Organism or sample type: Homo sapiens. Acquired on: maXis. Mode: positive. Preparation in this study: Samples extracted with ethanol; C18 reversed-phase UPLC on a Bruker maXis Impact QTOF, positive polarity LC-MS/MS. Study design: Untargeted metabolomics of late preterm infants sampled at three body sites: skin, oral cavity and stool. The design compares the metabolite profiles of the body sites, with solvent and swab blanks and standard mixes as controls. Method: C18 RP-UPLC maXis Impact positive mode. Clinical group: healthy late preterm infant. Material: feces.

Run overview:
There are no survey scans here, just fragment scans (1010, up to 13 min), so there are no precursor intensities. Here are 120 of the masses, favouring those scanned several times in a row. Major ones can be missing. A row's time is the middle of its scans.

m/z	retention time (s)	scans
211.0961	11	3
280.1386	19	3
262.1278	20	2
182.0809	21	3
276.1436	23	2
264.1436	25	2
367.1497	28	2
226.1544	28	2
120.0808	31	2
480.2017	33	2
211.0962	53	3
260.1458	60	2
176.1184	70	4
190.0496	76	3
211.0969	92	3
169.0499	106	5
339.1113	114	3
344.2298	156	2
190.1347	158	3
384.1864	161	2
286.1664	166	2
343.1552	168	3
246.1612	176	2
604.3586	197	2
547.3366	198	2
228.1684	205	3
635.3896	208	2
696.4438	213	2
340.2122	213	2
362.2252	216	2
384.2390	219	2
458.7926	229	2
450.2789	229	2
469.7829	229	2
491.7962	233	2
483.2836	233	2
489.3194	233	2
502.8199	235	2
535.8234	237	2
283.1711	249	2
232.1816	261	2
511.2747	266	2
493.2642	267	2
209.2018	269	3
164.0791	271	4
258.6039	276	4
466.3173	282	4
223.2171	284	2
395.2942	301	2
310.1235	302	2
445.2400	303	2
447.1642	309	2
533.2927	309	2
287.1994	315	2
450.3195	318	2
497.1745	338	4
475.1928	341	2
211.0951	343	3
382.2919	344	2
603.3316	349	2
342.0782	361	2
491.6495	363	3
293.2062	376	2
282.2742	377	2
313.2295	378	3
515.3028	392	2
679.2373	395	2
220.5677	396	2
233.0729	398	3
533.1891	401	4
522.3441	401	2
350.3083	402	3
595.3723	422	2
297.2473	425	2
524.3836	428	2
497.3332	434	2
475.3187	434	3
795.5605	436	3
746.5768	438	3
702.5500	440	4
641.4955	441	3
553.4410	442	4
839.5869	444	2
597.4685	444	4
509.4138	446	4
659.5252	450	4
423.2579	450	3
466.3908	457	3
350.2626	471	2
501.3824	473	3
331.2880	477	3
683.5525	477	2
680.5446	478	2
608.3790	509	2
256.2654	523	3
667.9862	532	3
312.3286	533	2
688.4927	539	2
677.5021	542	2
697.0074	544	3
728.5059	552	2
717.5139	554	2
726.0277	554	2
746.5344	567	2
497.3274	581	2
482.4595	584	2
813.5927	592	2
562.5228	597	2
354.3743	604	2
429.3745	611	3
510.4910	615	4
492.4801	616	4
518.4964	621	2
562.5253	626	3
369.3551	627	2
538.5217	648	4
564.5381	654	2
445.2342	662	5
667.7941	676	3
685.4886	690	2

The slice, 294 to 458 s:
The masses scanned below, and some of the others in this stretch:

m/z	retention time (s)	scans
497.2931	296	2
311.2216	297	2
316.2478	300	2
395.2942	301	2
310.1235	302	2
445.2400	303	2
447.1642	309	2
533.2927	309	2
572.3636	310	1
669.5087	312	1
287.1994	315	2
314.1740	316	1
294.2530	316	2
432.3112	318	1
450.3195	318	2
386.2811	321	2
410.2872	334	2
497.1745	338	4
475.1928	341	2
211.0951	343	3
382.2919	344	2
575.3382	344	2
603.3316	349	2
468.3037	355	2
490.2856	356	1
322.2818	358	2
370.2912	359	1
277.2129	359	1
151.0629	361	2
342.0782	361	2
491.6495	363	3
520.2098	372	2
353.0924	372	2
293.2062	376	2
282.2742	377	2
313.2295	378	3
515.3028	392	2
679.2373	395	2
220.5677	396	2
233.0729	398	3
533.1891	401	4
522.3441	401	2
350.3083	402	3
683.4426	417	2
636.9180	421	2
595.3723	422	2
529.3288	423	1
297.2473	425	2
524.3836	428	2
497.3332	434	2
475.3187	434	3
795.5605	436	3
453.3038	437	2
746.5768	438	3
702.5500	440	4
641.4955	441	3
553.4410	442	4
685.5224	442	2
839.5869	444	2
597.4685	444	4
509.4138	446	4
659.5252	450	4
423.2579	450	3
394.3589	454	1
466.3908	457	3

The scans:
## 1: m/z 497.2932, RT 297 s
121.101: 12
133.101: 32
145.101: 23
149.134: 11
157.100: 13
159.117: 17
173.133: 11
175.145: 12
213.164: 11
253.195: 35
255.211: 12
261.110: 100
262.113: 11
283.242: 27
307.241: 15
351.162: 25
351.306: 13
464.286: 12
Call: Composition C27H45O6S+; not identified further. This scan alone may not settle the call. (p = 0.92).
Fragment ions:
121.101 = C9H13+
133.101 = C10H13+
145.101 = C11H13+
149.134 = C11H17+
157.100 = C12H13+
159.117 = C12H15+
173.133 = C13H17+
213.164 = C16H21+
253.195 = C19H25+
255.211 = C19H27+
283.242 = C21H31+
351.162 = C19H27O4S+

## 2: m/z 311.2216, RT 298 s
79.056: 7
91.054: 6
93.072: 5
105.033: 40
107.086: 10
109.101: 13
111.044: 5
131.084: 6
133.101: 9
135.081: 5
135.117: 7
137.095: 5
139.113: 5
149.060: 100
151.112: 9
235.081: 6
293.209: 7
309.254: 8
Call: Best ion formula, uncertain: C18H31O4+. (p = 0.72).
Fragment ions:
79.056 = C6H7+
91.054 = C7H7+
93.072 = C7H9+
105.033 = C7H5O+
107.086 = C8H11+
109.101 = C8H13+
111.044 = C6H7O2+
131.084 = C10H11+
133.101 = C10H13+
135.081 = C9H11O+
135.117 = C10H15+
137.095 = C9H13O+
139.113 = C9H15O+
149.060 = C9H9O2+
151.112 = C10H15O+
293.209 = C18H29O3+ (H2O lost)

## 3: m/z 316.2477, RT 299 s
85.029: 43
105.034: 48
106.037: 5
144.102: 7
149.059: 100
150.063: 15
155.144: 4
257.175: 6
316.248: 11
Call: Best ion formula, uncertain: C17H34NO4+. (p = 0.69).
Fragment ions:
85.029 = C4H5O2+
105.034 = C7H5O+
144.102 = C7H14NO2+
149.059 = C9H9O2+
155.144 = C10H19O+
257.175 = C14H25O4+ (C3H9N lost)
316.248 = C17H34NO4+ (precursor)

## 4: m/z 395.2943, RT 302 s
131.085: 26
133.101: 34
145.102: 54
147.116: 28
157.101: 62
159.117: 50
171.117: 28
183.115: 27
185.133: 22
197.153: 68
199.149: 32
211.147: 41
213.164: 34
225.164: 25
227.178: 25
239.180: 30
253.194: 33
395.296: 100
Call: Best ion formula, uncertain: C27H39O2+. This scan alone may not settle the call. (p = 0.78).
Fragment ions:
131.085 = C10H11+
133.101 = C10H13+
145.102 = C11H13+
147.116 = C11H15+
157.101 = C12H13+
159.117 = C12H15+
171.117 = C13H15+
185.133 = C14H17+
197.153 = C12H21O2+
199.149 = C15H19+
211.147 = C16H19+
213.164 = C16H21+
225.164 = C17H21+
227.178 = C17H23+
239.180 = C18H23+
253.194 = C19H25+
395.296 = C27H39O2+ (precursor)

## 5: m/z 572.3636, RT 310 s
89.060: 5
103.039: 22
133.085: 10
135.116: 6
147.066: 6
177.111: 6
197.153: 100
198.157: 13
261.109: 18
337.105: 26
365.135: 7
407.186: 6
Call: Likely formula C26H50O12 ([M+NH4]+, ion C26H54NO12+). (p = 0.93).
Fragment ions:
89.060 = C4H9O2+
103.039 = C4H7O3+
133.085 = C6H13O3+
135.116 = C10H15+
147.066 = C6H11O4+
177.111 = C8H17O4+
197.153 = C12H21O2+

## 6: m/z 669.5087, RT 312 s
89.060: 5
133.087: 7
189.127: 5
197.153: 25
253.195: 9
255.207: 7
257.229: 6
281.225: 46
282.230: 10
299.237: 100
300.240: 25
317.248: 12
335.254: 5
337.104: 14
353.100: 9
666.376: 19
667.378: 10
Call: Best ion formula, uncertain: C42H69O6+. (p = 0.54).
Fragment ions:
189.127 = C13H17O+
197.153 = C12H21O2+
253.195 = C19H25+
257.229 = C19H29+
281.225 = C21H29+
299.237 = C21H31O+
317.248 = C21H33O2+

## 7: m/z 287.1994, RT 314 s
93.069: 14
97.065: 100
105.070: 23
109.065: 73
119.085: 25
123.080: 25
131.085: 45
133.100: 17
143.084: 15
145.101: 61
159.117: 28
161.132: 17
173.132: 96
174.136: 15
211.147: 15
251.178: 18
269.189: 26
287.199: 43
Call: Likely formula C19H26O2 ([M+H]+, ion C19H27O2+). (p = 0.93). Class: Steroids and steroid derivatives.
Chance of each structure for C19H26O2 [M+H]+:
CC12CCC3C(CCC4=CC(=O)CCC43C)C1=CCC2O: 0.45
CC1CC2=CC(=O)CCC2C2CCC3(C)C(=O)CCC3C12: 0.05
CC1CC2C(CCC3(C)C(=O)CCC23)C2CCC(=O)C=C12: 0.04
not listed: 0.46
Fragment ions:
93.069 = C7H9+
97.065 = C6H9O+
105.070 = C8H9+
109.065 = C7H9O+
119.085 = C9H11+
123.080 = C8H11O+
131.085 = C10H11+
133.100 = C10H13+
143.084 = C11H11+
145.101 = C11H13+
159.117 = C12H15+
161.132 = C12H17+
173.132 = C13H17+
211.147 = C16H19+ (C3H8O2 lost)
251.178 = C19H23+ (2 H2O lost)
269.189 = C19H25O+ (H2O lost)
287.199 = C19H27O2+ (precursor)

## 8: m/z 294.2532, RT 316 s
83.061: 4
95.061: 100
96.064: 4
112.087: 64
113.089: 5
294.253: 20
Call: Likely formula C17H31N3O ([M+H]+, ion C17H32N3O+). (p = 0.98). Class: Fatty Acyls.
Fragment ions:
83.061 = C4H7N2+
95.061 = C5H7N2+
112.087 = C5H10N3+
294.253 = C17H32N3O+ (precursor)

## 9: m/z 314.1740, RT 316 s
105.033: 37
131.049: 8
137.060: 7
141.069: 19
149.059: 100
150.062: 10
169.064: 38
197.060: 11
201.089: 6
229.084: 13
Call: Composition C19H24NO3+; not identified further. (p = 0.99).
Fragment ions:
105.033 = C7H5O+
131.049 = C9H7O+
137.060 = C8H9O2+
141.069 = C11H9+
149.059 = C9H9O2+
169.064 = C12H9O+
197.060 = C13H9O2+
201.089 = C13H13O2+
229.084 = C14H13O3+ (C5H11N lost)

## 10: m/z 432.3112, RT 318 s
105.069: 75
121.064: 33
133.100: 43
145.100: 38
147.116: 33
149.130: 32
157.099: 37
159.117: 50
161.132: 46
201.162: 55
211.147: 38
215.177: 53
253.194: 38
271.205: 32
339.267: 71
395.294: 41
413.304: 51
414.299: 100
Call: Glycoursodeoxycholic acid, CC(CCC(=O)NCC(=O)O)C1CCC2C3C(O)CC4CC(O)CCC4(C)C3CCC12C or a close isomer (C26H43NO5, [M+H-H2O]+). (p = 0.93). Class: Steroids and steroid derivatives.
Chance of each structure:
Glycoursodeoxycholic acid, CC(CCC(=O)NCC(=O)O)C1CCC2C3C(O)CC4CC(O)CCC4(C)C3CCC12C as [M+H-H2O]+: 0.20
CC(CCC(=O)NCC(=O)O)C1CCC2C3CC=C4CC(O)CCC4(C)C3CCC12C as [M+H]+: 0.07
glycodeoxycholic acid, CC(CCC(=O)NCC(=O)O)C1CCC2C3CCC4CC(O)CCC4(C)C3CC(O)C12C as [M+H-H2O]+: 0.04
Glycohyodeoxycholic acid, CC(CCC(=O)NCC(=O)O)C1CCC2C3CC(O)C4CC(O)CCC4(C)C3CCC12C as [M+H-H2O]+: 0.04
not listed: 0.65
Fragment ions:
105.069 = C8H9+
121.064 = C8H9O+
133.100 = C10H13+
145.100 = C11H13+
147.116 = C11H15+
159.117 = C12H15+
161.132 = C12H17+
201.162 = C15H21+
211.147 = C16H19+
253.194 = C19H25+
271.205 = C19H27O+
339.267 = C24H35O+ (C2H7NO3 lost)
414.299 = C26H40NO3+ (H2O lost)

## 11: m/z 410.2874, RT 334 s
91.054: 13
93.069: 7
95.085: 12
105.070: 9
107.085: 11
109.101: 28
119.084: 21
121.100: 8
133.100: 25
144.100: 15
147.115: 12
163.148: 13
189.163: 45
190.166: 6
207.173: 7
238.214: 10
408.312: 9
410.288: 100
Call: Composition C23H40NO5+; not identified further. (p = 0.98).
Fragment ions:
91.054 = C7H7+
93.069 = C7H9+
95.085 = C7H11+
105.070 = C8H9+
107.085 = C8H11+
109.101 = C8H13+
119.084 = C9H11+
121.100 = C9H13+
133.100 = C10H13+
163.148 = C12H19+
189.163 = C14H21+
207.173 = C14H23O+
410.288 = C23H40NO5+ (precursor)

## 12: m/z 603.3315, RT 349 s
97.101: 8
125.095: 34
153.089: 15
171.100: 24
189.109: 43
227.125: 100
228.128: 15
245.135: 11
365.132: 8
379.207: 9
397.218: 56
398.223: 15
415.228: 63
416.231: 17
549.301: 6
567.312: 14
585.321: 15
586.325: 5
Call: Best ion formula, uncertain: C30H49O12+. What was isolated is the M+2 isotope of that ion.

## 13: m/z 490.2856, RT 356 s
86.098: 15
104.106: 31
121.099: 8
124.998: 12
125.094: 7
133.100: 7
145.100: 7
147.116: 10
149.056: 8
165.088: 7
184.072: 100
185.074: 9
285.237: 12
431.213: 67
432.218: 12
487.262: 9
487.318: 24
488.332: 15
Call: Best ion formula, uncertain: C22H46NNaO7P+. (p = 0.89). Class: Glycerophospholipids.
Fragment ions:
86.098 = C5H12N+
104.106 = C5H14NO+
125.094 = C6H14NaO+
165.088 = C8H14NaO2+
431.213 = C19H37NaO7P+ (C3H9N lost)

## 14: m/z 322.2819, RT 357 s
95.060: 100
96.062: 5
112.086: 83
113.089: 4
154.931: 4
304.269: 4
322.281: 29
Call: Likely formula C19H35N3O ([M+H]+, ion C19H36N3O+). (p = 0.99). Class: Fatty Acyls.
Chance of each structure for C19H35N3O [M+H]+:
histamine-C14:0, CCCCCCCCCCCCCC(=O)NCCc1ncc[nH]1: 0.17
not listed: 0.83
Fragment ions:
95.060 = C5H7N2+
112.086 = C5H10N3+

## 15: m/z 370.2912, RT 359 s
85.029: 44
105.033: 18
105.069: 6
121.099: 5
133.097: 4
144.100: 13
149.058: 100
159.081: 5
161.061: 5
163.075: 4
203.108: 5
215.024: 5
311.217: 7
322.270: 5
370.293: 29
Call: Composition C21H40NO4+; not identified further. Some main peaks are unassigned, so the spectrum may be mixed.

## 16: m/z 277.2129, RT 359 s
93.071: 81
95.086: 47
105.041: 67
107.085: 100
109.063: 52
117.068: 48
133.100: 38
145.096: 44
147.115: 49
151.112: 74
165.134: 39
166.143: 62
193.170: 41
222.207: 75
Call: Best ion formula, uncertain: C16H30NaO2+. This scan alone may not settle the call. (p = 0.64).
Fragment ions:
93.071 = C7H9+
95.086 = C7H11+

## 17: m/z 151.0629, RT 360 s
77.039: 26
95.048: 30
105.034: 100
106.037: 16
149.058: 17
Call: Likely formula C6H6N4O ([M+H]+, ion C6H7N4O+). This scan alone may not settle the call. (p = 0.84)

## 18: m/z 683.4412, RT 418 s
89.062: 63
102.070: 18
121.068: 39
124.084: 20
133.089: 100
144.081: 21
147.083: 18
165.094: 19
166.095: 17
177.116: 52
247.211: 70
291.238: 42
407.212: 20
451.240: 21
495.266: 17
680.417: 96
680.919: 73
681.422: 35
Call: Best ion formula, uncertain: C35H64NaO11+. This scan alone may not settle the call.

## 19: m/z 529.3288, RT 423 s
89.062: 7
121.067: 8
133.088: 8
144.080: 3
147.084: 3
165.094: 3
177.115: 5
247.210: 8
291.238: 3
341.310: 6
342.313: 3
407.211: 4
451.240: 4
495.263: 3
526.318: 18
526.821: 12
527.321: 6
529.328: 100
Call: Best ion formula, uncertain: C26H51NaO7P+. Another ion of the same compound would help confirm this.

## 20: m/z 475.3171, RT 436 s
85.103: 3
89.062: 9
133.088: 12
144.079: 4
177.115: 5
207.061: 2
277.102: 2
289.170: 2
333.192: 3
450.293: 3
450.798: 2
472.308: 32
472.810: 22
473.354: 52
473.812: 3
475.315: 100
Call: Best ion formula, uncertain: C27H43N2O5+. This spectrum alone may not be enough to confirm it.

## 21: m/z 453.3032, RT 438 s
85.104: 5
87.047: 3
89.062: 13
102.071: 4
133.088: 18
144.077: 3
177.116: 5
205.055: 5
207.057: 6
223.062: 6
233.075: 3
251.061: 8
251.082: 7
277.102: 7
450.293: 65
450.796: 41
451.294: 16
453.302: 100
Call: Best ion formula, uncertain: C27H42NaO4+. Another ion of the same compound would help confirm this. Some main peaks are unassigned, so the spectrum may be mixed.

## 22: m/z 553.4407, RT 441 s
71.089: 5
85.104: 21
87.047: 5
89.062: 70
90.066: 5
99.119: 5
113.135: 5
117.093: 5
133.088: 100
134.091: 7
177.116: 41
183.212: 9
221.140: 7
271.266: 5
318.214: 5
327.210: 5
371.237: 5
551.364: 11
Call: Best ion formula, uncertain: C28H61N2O8+. Another ion of the same compound would help confirm this. (p = 0.54).
Fragment ions:
113.135 = C8H17+
117.093 = C6H13O2+
183.212 = C13H27+
271.266 = C17H35O2+
371.237 = C15H35N2O8+

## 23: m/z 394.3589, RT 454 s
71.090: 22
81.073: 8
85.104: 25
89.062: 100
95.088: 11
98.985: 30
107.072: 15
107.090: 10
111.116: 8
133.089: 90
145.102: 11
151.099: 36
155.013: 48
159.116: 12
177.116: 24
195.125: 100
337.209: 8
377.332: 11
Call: Best ion formula, uncertain: C21H48NO5+.

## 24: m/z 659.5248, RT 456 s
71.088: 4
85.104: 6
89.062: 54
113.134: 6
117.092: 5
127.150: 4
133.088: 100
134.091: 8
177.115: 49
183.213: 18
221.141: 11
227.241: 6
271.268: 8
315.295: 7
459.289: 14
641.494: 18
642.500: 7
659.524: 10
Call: Best ion formula, uncertain: C39H72NaO6+.
Fragment ions:
113.134 = C8H17+
117.092 = C6H13O2+
127.150 = C9H19+
183.213 = C13H27+
659.524 = C39H72NaO6+ (precursor)

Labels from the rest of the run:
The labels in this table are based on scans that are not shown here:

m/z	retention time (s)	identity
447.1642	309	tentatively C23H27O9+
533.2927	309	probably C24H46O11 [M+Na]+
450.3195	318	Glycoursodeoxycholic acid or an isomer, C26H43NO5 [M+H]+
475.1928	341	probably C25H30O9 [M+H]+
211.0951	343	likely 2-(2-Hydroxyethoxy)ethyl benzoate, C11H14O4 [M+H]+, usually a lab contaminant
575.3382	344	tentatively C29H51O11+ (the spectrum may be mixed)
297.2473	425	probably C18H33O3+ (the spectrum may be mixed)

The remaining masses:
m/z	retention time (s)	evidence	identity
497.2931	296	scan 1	probably C27H45O6S+
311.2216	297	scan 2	tentatively C18H31O4+
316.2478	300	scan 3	tentatively C17H34NO4+
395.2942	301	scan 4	tentatively C27H39O2+
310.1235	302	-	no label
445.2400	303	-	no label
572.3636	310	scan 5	probably C26H50O12 [M+NH4]+
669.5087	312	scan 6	tentatively C42H69O6+
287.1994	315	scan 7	probably C19H26O2 [M+H]+
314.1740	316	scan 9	C19H24NO3+
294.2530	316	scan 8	probably C17H31N3O [M+H]+
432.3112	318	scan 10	Glycoursodeoxycholic acid or an isomer, C26H43NO5 [M+H-H2O]+
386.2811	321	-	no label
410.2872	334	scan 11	C23H40NO5+
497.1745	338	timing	probably [M+Na]+ of the molecule that gives 475.1928 (C25H30O9)
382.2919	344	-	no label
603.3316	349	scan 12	perhaps an isotope peak of C30H49O12+
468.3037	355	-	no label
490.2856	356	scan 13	tentatively C22H46NNaO7P+
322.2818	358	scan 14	probably C19H35N3O [M+H]+
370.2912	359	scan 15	probably C21H40NO4+ (the spectrum may be mixed)
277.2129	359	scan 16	tentatively C16H30NaO2+
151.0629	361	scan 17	probably C6H6N4O [M+H]+
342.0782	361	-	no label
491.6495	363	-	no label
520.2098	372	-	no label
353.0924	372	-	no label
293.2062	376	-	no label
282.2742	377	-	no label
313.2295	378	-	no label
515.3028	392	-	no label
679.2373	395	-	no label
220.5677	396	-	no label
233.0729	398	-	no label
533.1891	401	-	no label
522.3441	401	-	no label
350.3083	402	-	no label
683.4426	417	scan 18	tentatively C35H64NaO11+, in a PEG-type series, so probably a contaminant
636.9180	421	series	probably a PEG-type polymer or detergent, one of a series with steps of C2H4O
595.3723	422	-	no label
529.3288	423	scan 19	tentatively C26H51NaO7P+
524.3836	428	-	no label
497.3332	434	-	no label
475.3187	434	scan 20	tentatively C27H43N2O5+
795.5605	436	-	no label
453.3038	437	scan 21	tentatively C27H42NaO4+ (the spectrum may be mixed)
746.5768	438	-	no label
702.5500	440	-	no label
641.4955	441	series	probably a PEG-type polymer or detergent, one of a series with steps of C2H4O
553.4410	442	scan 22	tentatively C28H61N2O8+
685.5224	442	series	probably a PEG-type polymer or detergent, one of a series with steps of C2H4O
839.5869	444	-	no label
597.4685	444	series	probably a PEG-type polymer or detergent, one of a series with steps of C2H4O
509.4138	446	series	probably a PEG-type polymer or detergent, one of a series with steps of C2H4O
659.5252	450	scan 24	tentatively C39H72NaO6+
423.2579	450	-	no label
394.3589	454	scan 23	tentatively C21H48NO5+
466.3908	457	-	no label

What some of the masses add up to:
- At 341 s, 2 masses probably come from one molecule, C25H30O9: 475.1928 [M+H]+ and 497.1745 [M+Na]+.